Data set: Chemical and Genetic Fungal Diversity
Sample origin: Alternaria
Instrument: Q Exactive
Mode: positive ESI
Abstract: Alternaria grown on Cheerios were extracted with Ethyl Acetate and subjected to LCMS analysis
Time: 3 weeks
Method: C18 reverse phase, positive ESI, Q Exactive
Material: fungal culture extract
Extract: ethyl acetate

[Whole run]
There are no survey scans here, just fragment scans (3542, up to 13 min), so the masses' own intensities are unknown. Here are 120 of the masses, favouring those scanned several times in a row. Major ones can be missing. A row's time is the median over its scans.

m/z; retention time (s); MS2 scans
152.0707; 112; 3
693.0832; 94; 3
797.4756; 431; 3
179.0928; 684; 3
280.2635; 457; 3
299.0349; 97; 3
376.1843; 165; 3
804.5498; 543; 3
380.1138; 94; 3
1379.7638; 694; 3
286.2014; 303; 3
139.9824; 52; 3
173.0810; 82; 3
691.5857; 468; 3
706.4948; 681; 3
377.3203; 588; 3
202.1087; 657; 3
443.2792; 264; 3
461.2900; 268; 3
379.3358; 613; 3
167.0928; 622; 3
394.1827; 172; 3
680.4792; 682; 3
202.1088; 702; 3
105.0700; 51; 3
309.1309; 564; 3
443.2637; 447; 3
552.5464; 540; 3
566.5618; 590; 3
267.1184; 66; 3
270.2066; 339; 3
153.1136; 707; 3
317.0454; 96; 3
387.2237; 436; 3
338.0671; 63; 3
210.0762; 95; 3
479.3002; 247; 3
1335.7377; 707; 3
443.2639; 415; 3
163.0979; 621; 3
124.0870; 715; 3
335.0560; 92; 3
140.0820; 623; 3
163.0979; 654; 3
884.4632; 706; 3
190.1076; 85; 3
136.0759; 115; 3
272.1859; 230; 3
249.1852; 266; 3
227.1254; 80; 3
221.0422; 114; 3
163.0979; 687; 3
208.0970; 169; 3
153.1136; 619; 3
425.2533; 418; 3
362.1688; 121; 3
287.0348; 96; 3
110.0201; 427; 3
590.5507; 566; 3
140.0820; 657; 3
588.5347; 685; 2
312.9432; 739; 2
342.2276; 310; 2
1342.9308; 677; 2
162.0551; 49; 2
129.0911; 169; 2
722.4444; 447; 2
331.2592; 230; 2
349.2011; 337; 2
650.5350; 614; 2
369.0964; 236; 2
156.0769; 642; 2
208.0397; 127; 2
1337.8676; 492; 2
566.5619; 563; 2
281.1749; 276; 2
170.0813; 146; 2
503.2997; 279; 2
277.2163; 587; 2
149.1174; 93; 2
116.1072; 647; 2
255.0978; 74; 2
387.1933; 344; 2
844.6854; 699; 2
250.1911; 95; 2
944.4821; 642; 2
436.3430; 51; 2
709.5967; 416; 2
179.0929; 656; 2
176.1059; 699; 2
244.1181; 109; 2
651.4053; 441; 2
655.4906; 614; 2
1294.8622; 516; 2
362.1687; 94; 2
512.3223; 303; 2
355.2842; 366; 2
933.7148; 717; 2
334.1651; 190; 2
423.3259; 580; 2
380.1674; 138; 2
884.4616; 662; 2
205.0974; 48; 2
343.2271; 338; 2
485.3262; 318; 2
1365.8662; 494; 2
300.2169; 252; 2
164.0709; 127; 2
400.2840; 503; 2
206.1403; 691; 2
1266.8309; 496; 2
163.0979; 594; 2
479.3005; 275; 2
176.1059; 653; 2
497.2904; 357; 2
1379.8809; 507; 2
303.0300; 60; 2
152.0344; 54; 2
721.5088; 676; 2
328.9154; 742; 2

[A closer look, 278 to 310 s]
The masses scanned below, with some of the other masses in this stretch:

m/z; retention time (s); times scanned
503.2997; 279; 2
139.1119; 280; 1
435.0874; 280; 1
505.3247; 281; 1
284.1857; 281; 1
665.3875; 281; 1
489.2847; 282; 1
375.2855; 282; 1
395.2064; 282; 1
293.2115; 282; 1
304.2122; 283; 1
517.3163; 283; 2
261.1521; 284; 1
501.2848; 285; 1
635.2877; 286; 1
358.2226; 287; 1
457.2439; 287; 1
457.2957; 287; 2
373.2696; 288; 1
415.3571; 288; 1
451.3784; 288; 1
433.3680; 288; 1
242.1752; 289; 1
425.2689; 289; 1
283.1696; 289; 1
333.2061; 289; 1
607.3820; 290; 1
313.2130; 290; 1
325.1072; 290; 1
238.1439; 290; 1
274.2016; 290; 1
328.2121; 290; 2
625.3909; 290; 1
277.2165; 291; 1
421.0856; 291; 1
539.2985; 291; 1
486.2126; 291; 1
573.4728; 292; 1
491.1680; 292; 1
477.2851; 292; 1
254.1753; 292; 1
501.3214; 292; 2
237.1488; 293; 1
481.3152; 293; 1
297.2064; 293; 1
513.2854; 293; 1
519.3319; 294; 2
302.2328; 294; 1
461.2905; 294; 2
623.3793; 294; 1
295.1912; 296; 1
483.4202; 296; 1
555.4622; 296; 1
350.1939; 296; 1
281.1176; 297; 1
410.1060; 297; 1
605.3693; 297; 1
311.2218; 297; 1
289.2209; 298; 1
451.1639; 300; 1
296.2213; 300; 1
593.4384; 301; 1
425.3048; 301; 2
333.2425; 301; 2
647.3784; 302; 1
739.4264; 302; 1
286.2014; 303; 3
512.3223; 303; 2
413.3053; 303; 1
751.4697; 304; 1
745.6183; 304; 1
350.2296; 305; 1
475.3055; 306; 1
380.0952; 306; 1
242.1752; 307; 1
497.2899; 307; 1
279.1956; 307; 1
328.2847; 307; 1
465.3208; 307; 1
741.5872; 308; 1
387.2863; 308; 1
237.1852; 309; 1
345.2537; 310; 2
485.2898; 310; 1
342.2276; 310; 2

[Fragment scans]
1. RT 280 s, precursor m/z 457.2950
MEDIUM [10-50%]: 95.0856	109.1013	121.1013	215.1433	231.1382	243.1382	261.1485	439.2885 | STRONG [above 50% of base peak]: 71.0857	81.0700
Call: Ranked ion formulas (unconfirmed): C28H41O5+ 0.88. Under C28H41O5+: assigned product ions: 261.1485 C16H21O3+, 243.1382 C16H19O2+, 231.1382 C15H19O2+, 215.1433 C15H19O+, 109.1013 C8H13+, 95.0856 C7H11+, 81.0700 C6H9+, 71.0857 C5H11+.

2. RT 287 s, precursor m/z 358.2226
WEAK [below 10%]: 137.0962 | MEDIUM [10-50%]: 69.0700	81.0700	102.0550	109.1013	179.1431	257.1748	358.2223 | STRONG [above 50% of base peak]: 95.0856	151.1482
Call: Likely formula C18H31NO6 ([M+H]+, ion C18H32NO6+). Likely class: Carboxylic acids and derivatives.
Peaks:
- 69.0700: C5H9+
- 81.0700: C6H9+
- 95.0856: C7H11+
- 102.0550: C4H8NO2+
- 109.1013: C8H13+
- 137.0962: C9H13O+
- 151.1482: C11H19+
- 179.1431: C12H19O+ loss of C6H13NO5
- 257.1748: C14H25O4+ loss of C4H7NO2
- 358.2223: C18H32NO6+ precursor

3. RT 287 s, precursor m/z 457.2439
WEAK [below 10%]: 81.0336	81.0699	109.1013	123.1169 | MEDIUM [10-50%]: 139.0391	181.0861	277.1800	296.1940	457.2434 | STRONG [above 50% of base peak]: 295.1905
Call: Ion formula probably C23H37O9+.
Peaks:
- 81.0336: C5H5O+
- 81.0699: C6H9+
- 109.1013: C8H13+
- 139.0391: C7H7O3+
- 181.0861: C10H13O3+
- 277.1800: C17H25O3+ loss of C6H12O6
- 295.1905: C17H27O4+ loss of C6H10O5
- 457.2434: C23H37O9+ precursor

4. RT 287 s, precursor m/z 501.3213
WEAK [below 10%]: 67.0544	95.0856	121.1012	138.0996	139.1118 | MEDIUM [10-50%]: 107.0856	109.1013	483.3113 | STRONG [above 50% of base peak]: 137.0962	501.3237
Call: Ion formula C30H45O6+; adduct and structure open.
Peaks:
- 67.0544: C5H7+
- 95.0856: C7H11+
- 107.0856: C8H11+
- 109.1013: C8H13+
- 137.0962: C9H13O+
- 139.1118: C9H15O+
- 483.3113: C30H43O5+ loss of H2O
- 501.3237: C30H45O6+ precursor

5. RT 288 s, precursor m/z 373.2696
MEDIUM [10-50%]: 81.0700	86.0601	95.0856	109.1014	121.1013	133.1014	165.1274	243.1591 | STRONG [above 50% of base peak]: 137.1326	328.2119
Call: Mass differences fit C2H7N to 328.2119. Ranked ion formulas (unconfirmed): C19H37N2O5+ 0.59. If right, neutral C19H36N2O5, [M+H]+. Under C19H37N2O5+: peaks explained: 328.2119 C17H30NO5+, 243.1591 C13H23O4+, 165.1274 C11H17O+, 137.1326 C10H17+, 133.1014 C10H13+, 109.1014 C8H13+, 95.0856 C7H11+, 86.0601 C4H8NO+, 81.0700 C6H9+.

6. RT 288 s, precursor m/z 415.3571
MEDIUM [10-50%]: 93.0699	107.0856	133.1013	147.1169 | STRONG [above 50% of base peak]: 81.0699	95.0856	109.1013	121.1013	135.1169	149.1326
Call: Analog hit: 24(S)-hydroxycholesterol | CC(C)C(O)CCC(C)C1CCC2C3CC=C4CC(O)CCC4(C)C3CCC12C | [M+H-H2O]+ | delta +30.0106 | +CH2O. (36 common, 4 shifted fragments) That gives C28H47O2+.
Peaks:
- 81.0699: C6H9+
- 93.0699: C7H9+
- 95.0856: C7H11+
- 107.0856: C8H11+
- 109.1013: C8H13+
- 133.1013: C10H13+
- 135.1169: C10H15+
- 147.1169: C11H15+
- 149.1326: C11H17+

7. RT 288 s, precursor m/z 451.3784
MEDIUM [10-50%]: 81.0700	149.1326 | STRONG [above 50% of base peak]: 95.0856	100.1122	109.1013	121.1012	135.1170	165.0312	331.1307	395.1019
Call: Ion formula probably C28H51O4+.
Peaks:
- 81.0700: C6H9+
- 95.0856: C7H11+
- 109.1013: C8H13+
- 135.1170: C10H15+
- 149.1326: C11H17+

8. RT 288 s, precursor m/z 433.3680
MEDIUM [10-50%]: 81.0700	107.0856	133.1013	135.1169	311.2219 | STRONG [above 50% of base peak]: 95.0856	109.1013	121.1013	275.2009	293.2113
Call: Ion formula C28H49O3+; adduct and structure open.
Peaks:
- 81.0700: C6H9+
- 95.0856: C7H11+
- 107.0856: C8H11+
- 109.1013: C8H13+
- 133.1013: C10H13+
- 135.1169: C10H15+
- 275.2009: C18H27O2+ loss of C10H22O
- 293.2113: C18H29O3+ loss of C10H20

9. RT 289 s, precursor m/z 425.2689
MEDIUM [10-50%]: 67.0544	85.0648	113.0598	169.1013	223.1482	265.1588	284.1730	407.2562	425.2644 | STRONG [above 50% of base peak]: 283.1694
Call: Ion formula C27H37O4+; adduct and structure open.
Peaks:
- 67.0544: C5H7+
- 85.0648: C5H9O+
- 113.0598: C6H9O2+
- 169.1013: C13H13+
- 223.1482: C17H19+
- 265.1588: C19H21O+ loss of C8H16O3
- 283.1694: C19H23O2+ loss of C8H14O2
- 425.2644: C27H37O4+ precursor

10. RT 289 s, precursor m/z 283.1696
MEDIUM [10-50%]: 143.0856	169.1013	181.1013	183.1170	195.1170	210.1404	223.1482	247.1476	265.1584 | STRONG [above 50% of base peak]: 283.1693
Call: Ion formula C19H23O2+; adduct and structure open.
Peaks:
- 143.0856: C11H11+ loss of C8H12O2
- 169.1013: C13H13+ loss of C6H10O2
- 181.1013: C14H13+ loss of C5H10O2
- 183.1170: C14H15+ loss of C5H8O2
- 195.1170: C15H15+ loss of C4H8O2
- 210.1404: C16H18+•
- 223.1482: C17H19+ loss of C2H4O2
- 247.1476: C19H19+ loss of 2 H2O
- 265.1584: C19H21O+ loss of H2O
- 283.1693: C19H23O2+ precursor

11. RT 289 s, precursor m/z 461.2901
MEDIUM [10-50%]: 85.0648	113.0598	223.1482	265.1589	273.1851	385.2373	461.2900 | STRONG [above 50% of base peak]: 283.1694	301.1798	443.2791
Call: Ion formula C27H41O6+; adduct and structure open.
Peaks:
- 85.0648: C5H9O+
- 113.0598: C6H9O2+
- 223.1482: C17H19+
- 273.1851: C18H25O2+ loss of C9H16O4
- 283.1694: C19H23O2+ loss of C8H18O4
- 301.1798: C19H25O3+ loss of C8H16O3
- 385.2373: C24H33O4+ loss of C3H8O2
- 443.2791: C27H39O5+ loss of H2O
- 461.2900: C27H41O6+ precursor

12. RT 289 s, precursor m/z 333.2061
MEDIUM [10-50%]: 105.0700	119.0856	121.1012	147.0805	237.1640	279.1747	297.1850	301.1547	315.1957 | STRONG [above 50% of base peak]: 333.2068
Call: Ion formula C20H29O4+; adduct and structure open.
Peaks:
- 105.0700: C8H9+
- 119.0856: C9H11+
- 147.0805: C10H11O+ loss of C10H18O3
- 237.1640: C18H21+
- 279.1747: C20H23O+ loss of 3 H2O
- 297.1850: C20H25O2+ loss of 2 H2O
- 315.1957: C20H27O3+ loss of H2O
- 333.2068: C20H29O4+ precursor

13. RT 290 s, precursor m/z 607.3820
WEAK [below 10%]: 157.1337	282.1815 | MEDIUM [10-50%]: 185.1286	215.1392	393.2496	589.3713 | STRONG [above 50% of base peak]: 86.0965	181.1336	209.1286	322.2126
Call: Ion formula probably C30H51N6O7+.
Peaks:
- 86.0965: C5H12N+
- 157.1337: C8H17N2O+
- 181.1336: C10H17N2O+
- 185.1286: C9H17N2O2+
- 209.1286: C11H17N2O2+
- 215.1392: C10H19N2O3+
- 282.1815: C14H24N3O3+
- 322.2126: C17H28N3O3+
- 393.2496: C20H33N4O4+
- 589.3713: C30H49N6O6+ loss of H2O
Chance of each structure for C30H50N6O7 [M+H]+:
- fusahexin, CC(C)CC1NC(=O)C(C)NC(=O)C(CC(C)C)NC(=O)C(CC(C)C)NC(=O)C2CCC3OC(C)C(NC1=O)C(=O)N32: 0.10
- CCC(C)C1NC(=O)C2CC=CN2C(=O)C(C(C)O)NC(=O)C(CC(C)C)NC(=O)C(C)NC(=O)C(CC(C)C)NC1=O (in silico): 0.07
- something else: 0.83

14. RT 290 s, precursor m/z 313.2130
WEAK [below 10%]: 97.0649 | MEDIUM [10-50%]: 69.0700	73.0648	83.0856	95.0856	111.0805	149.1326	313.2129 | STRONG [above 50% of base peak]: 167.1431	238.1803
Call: Ion formula C16H29N2O4+; adduct and structure open.
Peaks:
- 69.0700: C5H9+
- 73.0648: C4H9O+
- 83.0856: C6H11+
- 95.0856: C7H11+
- 97.0649: C6H9O+
- 111.0805: C7H11O+
- 149.1326: C11H17+ loss of C5H12N2O4
- 167.1431: C11H19O+ loss of C5H10N2O3
- 238.1803: C14H24NO2+ loss of C2H5NO2
- 313.2129: C16H29N2O4+ precursor

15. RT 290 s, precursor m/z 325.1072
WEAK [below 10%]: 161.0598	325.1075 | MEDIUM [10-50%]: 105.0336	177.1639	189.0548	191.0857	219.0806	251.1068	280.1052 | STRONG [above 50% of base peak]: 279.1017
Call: Ion formula C19H17O5+; adduct and structure open.
Peaks:
- 105.0336: C7H5O+
- 161.0598: C10H9O2+ loss of C9H8O3
- 189.0548: C11H9O3+ loss of C8H8O2
- 191.0857: C15H11+ loss of C4H6O5
- 219.0806: C16H11O+ loss of C3H6O4
- 251.1068: C17H15O2+ loss of C2H2O3
- 279.1017: C18H15O3+ loss of CH2O2
- 325.1075: C19H17O5+ precursor

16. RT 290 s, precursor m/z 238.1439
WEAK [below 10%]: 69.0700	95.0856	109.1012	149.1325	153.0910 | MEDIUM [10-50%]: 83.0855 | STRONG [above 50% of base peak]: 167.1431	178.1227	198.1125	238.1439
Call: Ion formula probably C13H20NO3+.
Peaks:
- 69.0700: C5H9+ loss of C8H11NO3
- 83.0855: C6H11+ loss of C7H9NO3
- 95.0856: C7H11+ loss of C6H9NO3
- 109.1012: C8H13+ loss of C5H7NO3
- 149.1325: C11H17+ loss of C2H3NO3
- 153.0910: C9H13O2+ loss of C4H7NO
- 167.1431: C11H19O+ loss of C2HNO2
- 178.1227: C11H16NO+ loss of C2H4O2
- 198.1125: C10H16NO3+ loss of C3H4
- 238.1439: C13H20NO3+ precursor

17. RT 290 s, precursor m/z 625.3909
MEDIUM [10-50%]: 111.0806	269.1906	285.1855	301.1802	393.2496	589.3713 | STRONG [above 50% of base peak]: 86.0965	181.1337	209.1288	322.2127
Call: Ion formula probably C30H53N6O8+.
Peaks:
- 86.0965: C5H12N+
- 111.0806: C7H11O+
- 181.1337: C10H17N2O+
- 209.1288: C11H17N2O2+
- 269.1906: C19H25O+
- 285.1855: C19H25O2+
- 301.1802: C19H25O3+
- 322.2127: C17H28N3O3+
- 589.3713: C30H49N6O6+ loss of 2 H2O

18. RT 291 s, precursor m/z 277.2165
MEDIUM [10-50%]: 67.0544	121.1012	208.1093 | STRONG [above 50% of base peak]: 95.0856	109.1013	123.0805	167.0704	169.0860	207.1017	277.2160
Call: Ion formula C18H29O2+; adduct and structure open.
Peaks:
- 67.0544: C5H7+
- 95.0856: C7H11+ loss of C11H18O2
- 109.1013: C8H13+ loss of C10H16O2
- 123.0805: C8H11O+ loss of C10H18O
- 277.2160: C18H29O2+ precursor

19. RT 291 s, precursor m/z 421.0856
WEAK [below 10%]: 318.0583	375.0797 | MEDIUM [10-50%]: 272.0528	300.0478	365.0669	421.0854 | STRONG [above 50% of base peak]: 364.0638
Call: Ranked ion formulas (unconfirmed): C22H17N2O5S+ 0.83. If right, neutral C22H16N2O5S, [M+H]+. Under C22H17N2O5S+: fragment formulas: 375.0797 C21H15N2O3S+, 364.0638 C20H14NO4S+, 318.0583 C19H12NO2S+, 300.0478 C19H10NOS+, 272.0528 C18H10NS+.

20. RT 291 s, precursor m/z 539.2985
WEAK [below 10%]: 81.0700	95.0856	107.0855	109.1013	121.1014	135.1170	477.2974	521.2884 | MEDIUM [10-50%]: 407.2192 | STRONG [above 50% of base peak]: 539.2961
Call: Ion formula probably C30H44NaO7+.
Peaks:
- 81.0700: C6H9+
- 95.0856: C7H11+
- 107.0855: C8H11+
- 109.1013: C8H13+
- 135.1170: C10H15+
- 407.2192: C24H32NaO4+ loss of C6H12O3
- 477.2974: C29H42NaO4+ loss of CH2O3
- 521.2884: C30H42NaO6+ loss of H2O
- 539.2961: C30H44NaO7+ precursor

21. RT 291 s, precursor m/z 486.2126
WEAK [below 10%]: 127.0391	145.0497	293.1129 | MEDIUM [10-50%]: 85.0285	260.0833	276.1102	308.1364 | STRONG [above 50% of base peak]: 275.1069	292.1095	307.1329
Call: Likely formula C26H28O8 ([M+NH4]+, ion C26H32NO8+). Likely class: Benzene and substituted derivatives.
Peaks:
- 85.0285: C4H5O2+
- 127.0391: C6H7O3+
- 145.0497: C6H9O4+
- 260.0833: C18H12O2+•
- 275.1069: C19H15O2+
- 292.1095: C19H16O3+•
- 307.1329: C20H19O3+ loss of C6H13NO5
Chance of each structure for C26H28O8 [M+NH4]+:
- Cucurbitarin C, COc1cc(-c2ccccc2)c(OC2OC(CO)C(O)C(O)C2O)c(OC)c1-c1ccccc1: 0.14
- something else: 0.86

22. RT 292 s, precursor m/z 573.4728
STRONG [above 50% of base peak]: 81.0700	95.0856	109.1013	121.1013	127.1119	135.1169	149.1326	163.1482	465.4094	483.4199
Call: Ranked ion formulas (unconfirmed): C33H65O7+ 0.80. If right, neutral C33H64O7, [M+H]+. Under C33H65O7+: peaks explained: 483.4199 C33H55O2+, 163.1482 C12H19+, 149.1326 C11H17+, 135.1169 C10H15+, 127.1119 C8H15O+, 109.1013 C8H13+, 95.0856 C7H11+, 81.0700 C6H9+.

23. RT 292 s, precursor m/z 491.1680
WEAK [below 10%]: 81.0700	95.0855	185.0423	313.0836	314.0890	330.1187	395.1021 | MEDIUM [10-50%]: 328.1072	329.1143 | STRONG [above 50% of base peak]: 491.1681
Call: Comes out with scan 21, and the two masses fit one molecule, C26H28O8, as [M+NH4]+ there and [M+Na]+ here. So this ion is probably C26H28NaO8+.
Peaks:
- 81.0700: C6H9+
- 95.0855: C7H11+
- 185.0423: C6H10NaO5+
- 313.0836: C19H14NaO3+ loss of C7H14O5
- 328.1072: C20H17NaO3+•
- 329.1143: C20H18NaO3+ loss of C6H10O5
- 491.1681: C26H28NaO8+ precursor
Chance of each structure for C26H28O8 [M+Na]+:
- Cucurbitarin C, COc1cc(-c2ccccc2)c(OC2OC(CO)C(O)C(O)C2O)c(OC)c1-c1ccccc1: 0.21
- something else: 0.79

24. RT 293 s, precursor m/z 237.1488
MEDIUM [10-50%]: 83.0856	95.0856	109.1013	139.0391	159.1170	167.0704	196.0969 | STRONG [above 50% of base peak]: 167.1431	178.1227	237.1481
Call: Ion formula C14H21O3+; adduct and structure open.
Peaks:
- 83.0856: C6H11+ loss of C8H10O3
- 95.0856: C7H11+ loss of C7H10O3
- 109.1013: C8H13+ loss of C6H8O3
- 139.0391: C7H7O3+ loss of C7H14
- 159.1170: C12H15+ loss of C2H6O3
- 167.0704: C9H11O3+ loss of C5H10
- 167.1431: C11H19O+ loss of C3H2O2
- 237.1481: C14H21O3+ precursor

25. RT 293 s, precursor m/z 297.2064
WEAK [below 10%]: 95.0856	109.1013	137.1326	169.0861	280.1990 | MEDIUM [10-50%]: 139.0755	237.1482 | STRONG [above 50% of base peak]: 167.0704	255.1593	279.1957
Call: Ion formula C17H29O4+; adduct and structure open.
Peaks:
- 95.0856: C7H11+
- 109.1013: C8H13+ loss of C9H16O4
- 137.1326: C10H17+ loss of C7H12O4
- 139.0755: C8H11O2+ loss of C9H18O2
- 167.0704: C9H11O3+ loss of C8H18O
- 169.0861: C9H13O3+ loss of C8H16O
- 237.1482: C14H21O3+ loss of C3H8O
- 255.1593: C14H23O4+ loss of C3H6
- 279.1957: C17H27O3+ loss of H2O

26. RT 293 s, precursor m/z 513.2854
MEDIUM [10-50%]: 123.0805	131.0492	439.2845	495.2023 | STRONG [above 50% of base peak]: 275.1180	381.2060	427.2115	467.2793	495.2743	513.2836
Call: Mass differences fit H2O to 495.2743, CH2O2 to 467.2793, C2H2O3 to 439.2845. Low-mass fragments fit 123.0805 C8H11O+.

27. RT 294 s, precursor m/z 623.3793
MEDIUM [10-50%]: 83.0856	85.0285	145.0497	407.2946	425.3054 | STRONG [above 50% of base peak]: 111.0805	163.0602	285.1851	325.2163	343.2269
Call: Likely formula C34H54O10 ([M+H]+, ion C34H55O10+). Likely class: Steroids and steroid derivatives.
Peaks:
- 83.0856: C6H11+
- 85.0285: C4H5O2+
- 111.0805: C7H11O+
- 145.0497: C6H9O4+
- 163.0602: C6H11O5+
- 285.1851: C19H25O2+
- 325.2163: C22H29O2+
- 343.2269: C22H31O3+
- 425.3054: C28H41O3+ loss of C6H14O7

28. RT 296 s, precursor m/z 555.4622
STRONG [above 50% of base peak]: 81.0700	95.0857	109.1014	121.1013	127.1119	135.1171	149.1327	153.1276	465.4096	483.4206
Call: Ion C33H63O6+; neutral C33H62O6, RDBE 3; structure open.
Peaks:
- 81.0700: C6H9+
- 95.0857: C7H11+
- 109.1014: C8H13+
- 127.1119: C8H15O+
- 135.1171: C10H15+
- 149.1327: C11H17+
- 153.1276: C10H17O+
- 465.4096: C33H53O+
- 483.4206: C33H55O2+

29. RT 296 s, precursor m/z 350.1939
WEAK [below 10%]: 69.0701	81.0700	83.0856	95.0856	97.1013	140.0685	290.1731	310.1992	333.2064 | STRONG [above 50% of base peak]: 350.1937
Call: Ion formula probably C17H29NNaO5+.
Peaks:
- 69.0701: C5H9+
- 81.0700: C6H9+
- 83.0856: C6H11+
- 95.0856: C7H11+
- 97.1013: C7H13+
- 140.0685: C5H11NNaO2+
- 290.1731: C15H25NNaO3+ loss of C2H4O2
- 350.1937: C17H29NNaO5+ precursor

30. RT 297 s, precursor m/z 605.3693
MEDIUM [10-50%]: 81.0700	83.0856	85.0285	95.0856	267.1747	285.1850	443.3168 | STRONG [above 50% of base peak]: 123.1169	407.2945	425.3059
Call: Comes out with scan 27, and the two masses fit one molecule, C34H54O10, as [M+H]+ there and [M+H-H2O]+ here. The ion is then C34H53O9+.
Peaks:
- 81.0700: C6H9+
- 83.0856: C6H11+
- 85.0285: C4H5O2+
- 95.0856: C7H11+
- 267.1747: C19H23O+
- 285.1850: C19H25O2+
- 407.2945: C28H39O2+ loss of C6H14O7
- 425.3059: C28H41O3+ loss of C6H12O6
- 443.3168: C28H43O4+ loss of C6H10O5

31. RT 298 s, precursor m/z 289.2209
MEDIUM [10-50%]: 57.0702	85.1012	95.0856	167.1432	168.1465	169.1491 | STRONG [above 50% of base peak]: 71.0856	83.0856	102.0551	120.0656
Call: Ion formula probably C15H30NO4+. What was isolated is the M+1 isotope of that ion.

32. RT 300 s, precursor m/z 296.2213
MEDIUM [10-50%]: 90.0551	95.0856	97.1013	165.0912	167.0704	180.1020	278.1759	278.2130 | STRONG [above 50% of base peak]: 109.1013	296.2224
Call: Ion formula C17H30NO3+; adduct and structure open.
Peaks:
- 90.0551: C3H8NO2+
- 95.0856: C7H11+
- 97.1013: C7H13+ loss of C10H17NO3
- 109.1013: C8H13+ loss of C9H17NO3
- 165.0912: C10H13O2+ loss of C7H17NO
- 167.0704: C9H11O3+ loss of C8H19N
- 180.1020: C10H14NO2+ loss of C7H16O
- 296.2224: C17H30NO3+ precursor

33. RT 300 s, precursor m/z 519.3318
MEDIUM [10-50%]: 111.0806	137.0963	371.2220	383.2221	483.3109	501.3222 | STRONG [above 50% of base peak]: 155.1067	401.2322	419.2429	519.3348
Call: Ion formula C30H47O7+; adduct and structure open.
Peaks:
- 111.0806: C7H11O+
- 137.0963: C9H13O+
- 155.1067: C9H15O2+
- 371.2220: C23H31O4+ loss of C7H16O3
- 401.2322: C24H33O5+ loss of C6H14O2
- 419.2429: C24H35O6+ loss of C6H12O
- 483.3109: C30H43O5+ loss of 2 H2O
- 501.3222: C30H45O6+ loss of H2O
- 519.3348: C30H47O7+ precursor

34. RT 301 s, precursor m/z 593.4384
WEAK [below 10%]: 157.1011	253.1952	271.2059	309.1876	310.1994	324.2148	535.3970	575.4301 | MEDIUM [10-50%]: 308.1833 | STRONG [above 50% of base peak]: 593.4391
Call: Low-mass fragments fit 157.1011 C12H13+.

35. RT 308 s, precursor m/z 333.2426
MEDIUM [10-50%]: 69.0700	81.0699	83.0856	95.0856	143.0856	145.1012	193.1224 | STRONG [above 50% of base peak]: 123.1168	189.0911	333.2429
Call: Ion formula C21H33O3+; adduct and structure open.
Peaks:
- 69.0700: C5H9+
- 81.0699: C6H9+
- 83.0856: C6H11+
- 95.0856: C7H11+
- 143.0856: C11H11+ loss of C10H22O3
- 145.1012: C11H13+ loss of C10H20O3
- 189.0911: C12H13O2+ loss of C9H20O
- 193.1224: C12H17O2+ loss of C9H16O
- 333.2429: C21H33O3+ precursor

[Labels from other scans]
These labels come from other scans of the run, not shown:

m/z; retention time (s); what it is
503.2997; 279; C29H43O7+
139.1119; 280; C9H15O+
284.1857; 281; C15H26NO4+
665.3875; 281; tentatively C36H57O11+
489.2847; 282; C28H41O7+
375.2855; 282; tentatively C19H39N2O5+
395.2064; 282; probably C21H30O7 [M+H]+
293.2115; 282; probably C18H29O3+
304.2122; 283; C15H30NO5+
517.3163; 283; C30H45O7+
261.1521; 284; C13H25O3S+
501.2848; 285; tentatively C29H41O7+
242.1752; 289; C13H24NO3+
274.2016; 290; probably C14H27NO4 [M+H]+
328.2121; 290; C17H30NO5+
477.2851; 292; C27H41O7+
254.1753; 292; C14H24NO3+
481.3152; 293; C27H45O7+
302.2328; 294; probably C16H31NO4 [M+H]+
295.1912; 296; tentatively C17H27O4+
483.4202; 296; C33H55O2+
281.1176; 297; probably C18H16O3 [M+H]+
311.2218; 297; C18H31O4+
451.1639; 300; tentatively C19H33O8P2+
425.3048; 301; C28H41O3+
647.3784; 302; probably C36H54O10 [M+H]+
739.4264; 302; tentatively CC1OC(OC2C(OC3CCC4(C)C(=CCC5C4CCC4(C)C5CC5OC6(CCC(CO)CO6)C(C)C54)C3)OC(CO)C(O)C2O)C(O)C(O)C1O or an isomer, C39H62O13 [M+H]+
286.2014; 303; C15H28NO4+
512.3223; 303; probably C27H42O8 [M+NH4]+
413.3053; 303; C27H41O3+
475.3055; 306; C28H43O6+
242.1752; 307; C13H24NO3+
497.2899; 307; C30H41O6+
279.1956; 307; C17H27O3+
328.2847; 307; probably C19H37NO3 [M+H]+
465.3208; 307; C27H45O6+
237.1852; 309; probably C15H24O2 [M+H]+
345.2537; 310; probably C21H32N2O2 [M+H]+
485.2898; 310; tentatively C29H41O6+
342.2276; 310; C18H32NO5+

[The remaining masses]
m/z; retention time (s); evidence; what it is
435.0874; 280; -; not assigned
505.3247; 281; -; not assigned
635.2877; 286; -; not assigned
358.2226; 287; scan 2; probably C18H31NO6 [M+H]+
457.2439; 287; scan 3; tentatively C23H37O9+
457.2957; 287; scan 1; not assigned
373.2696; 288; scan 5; not assigned
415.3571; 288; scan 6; C28H47O2+
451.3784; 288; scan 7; tentatively C28H51O4+
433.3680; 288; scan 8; C28H49O3+
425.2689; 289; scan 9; C27H37O4+
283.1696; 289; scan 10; C19H23O2+
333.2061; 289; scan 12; C20H29O4+
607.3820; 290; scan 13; tentatively C30H51N6O7+
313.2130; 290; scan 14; C16H29N2O4+
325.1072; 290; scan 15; C19H17O5+
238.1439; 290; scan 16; tentatively C13H20NO3+
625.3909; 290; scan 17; tentatively C30H53N6O8+
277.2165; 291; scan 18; C18H29O2+
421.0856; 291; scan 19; not assigned
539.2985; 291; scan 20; tentatively C30H44NaO7+
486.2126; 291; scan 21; probably C26H28O8 [M+NH4]+
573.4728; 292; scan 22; not assigned
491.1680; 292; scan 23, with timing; probably [M+Na]+ of the molecule that gives 486.2126 (C26H28O8)
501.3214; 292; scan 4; C30H45O6+
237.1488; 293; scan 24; C14H21O3+
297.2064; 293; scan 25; C17H29O4+
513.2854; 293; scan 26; not assigned
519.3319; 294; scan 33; C30H47O7+
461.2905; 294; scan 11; C27H41O6+
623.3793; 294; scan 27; probably C34H54O10 [M+H]+
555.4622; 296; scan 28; C33H63O6+
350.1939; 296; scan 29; tentatively C17H29NNaO5+
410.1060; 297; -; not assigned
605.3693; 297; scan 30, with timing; probably [M+H-H2O]+ of the molecule that gives 623.3793 (C34H54O10)
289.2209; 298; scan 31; perhaps an isotope peak of C15H30NO4+
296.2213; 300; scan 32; C17H30NO3+
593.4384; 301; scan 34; not assigned
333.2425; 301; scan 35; C21H33O3+
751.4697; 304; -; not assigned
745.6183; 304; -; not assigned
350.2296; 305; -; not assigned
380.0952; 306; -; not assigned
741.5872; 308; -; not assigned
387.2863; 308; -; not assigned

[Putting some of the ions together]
- At 291 s, 2 masses probably come from one molecule, C26H28O8: 486.2126 [M+NH4]+ and 491.1680 [M+Na]+.
- At 294 s, 2 masses probably come from one molecule, C34H54O10: 623.3793 [M+H]+ and 605.3693 [M+H-H2O]+.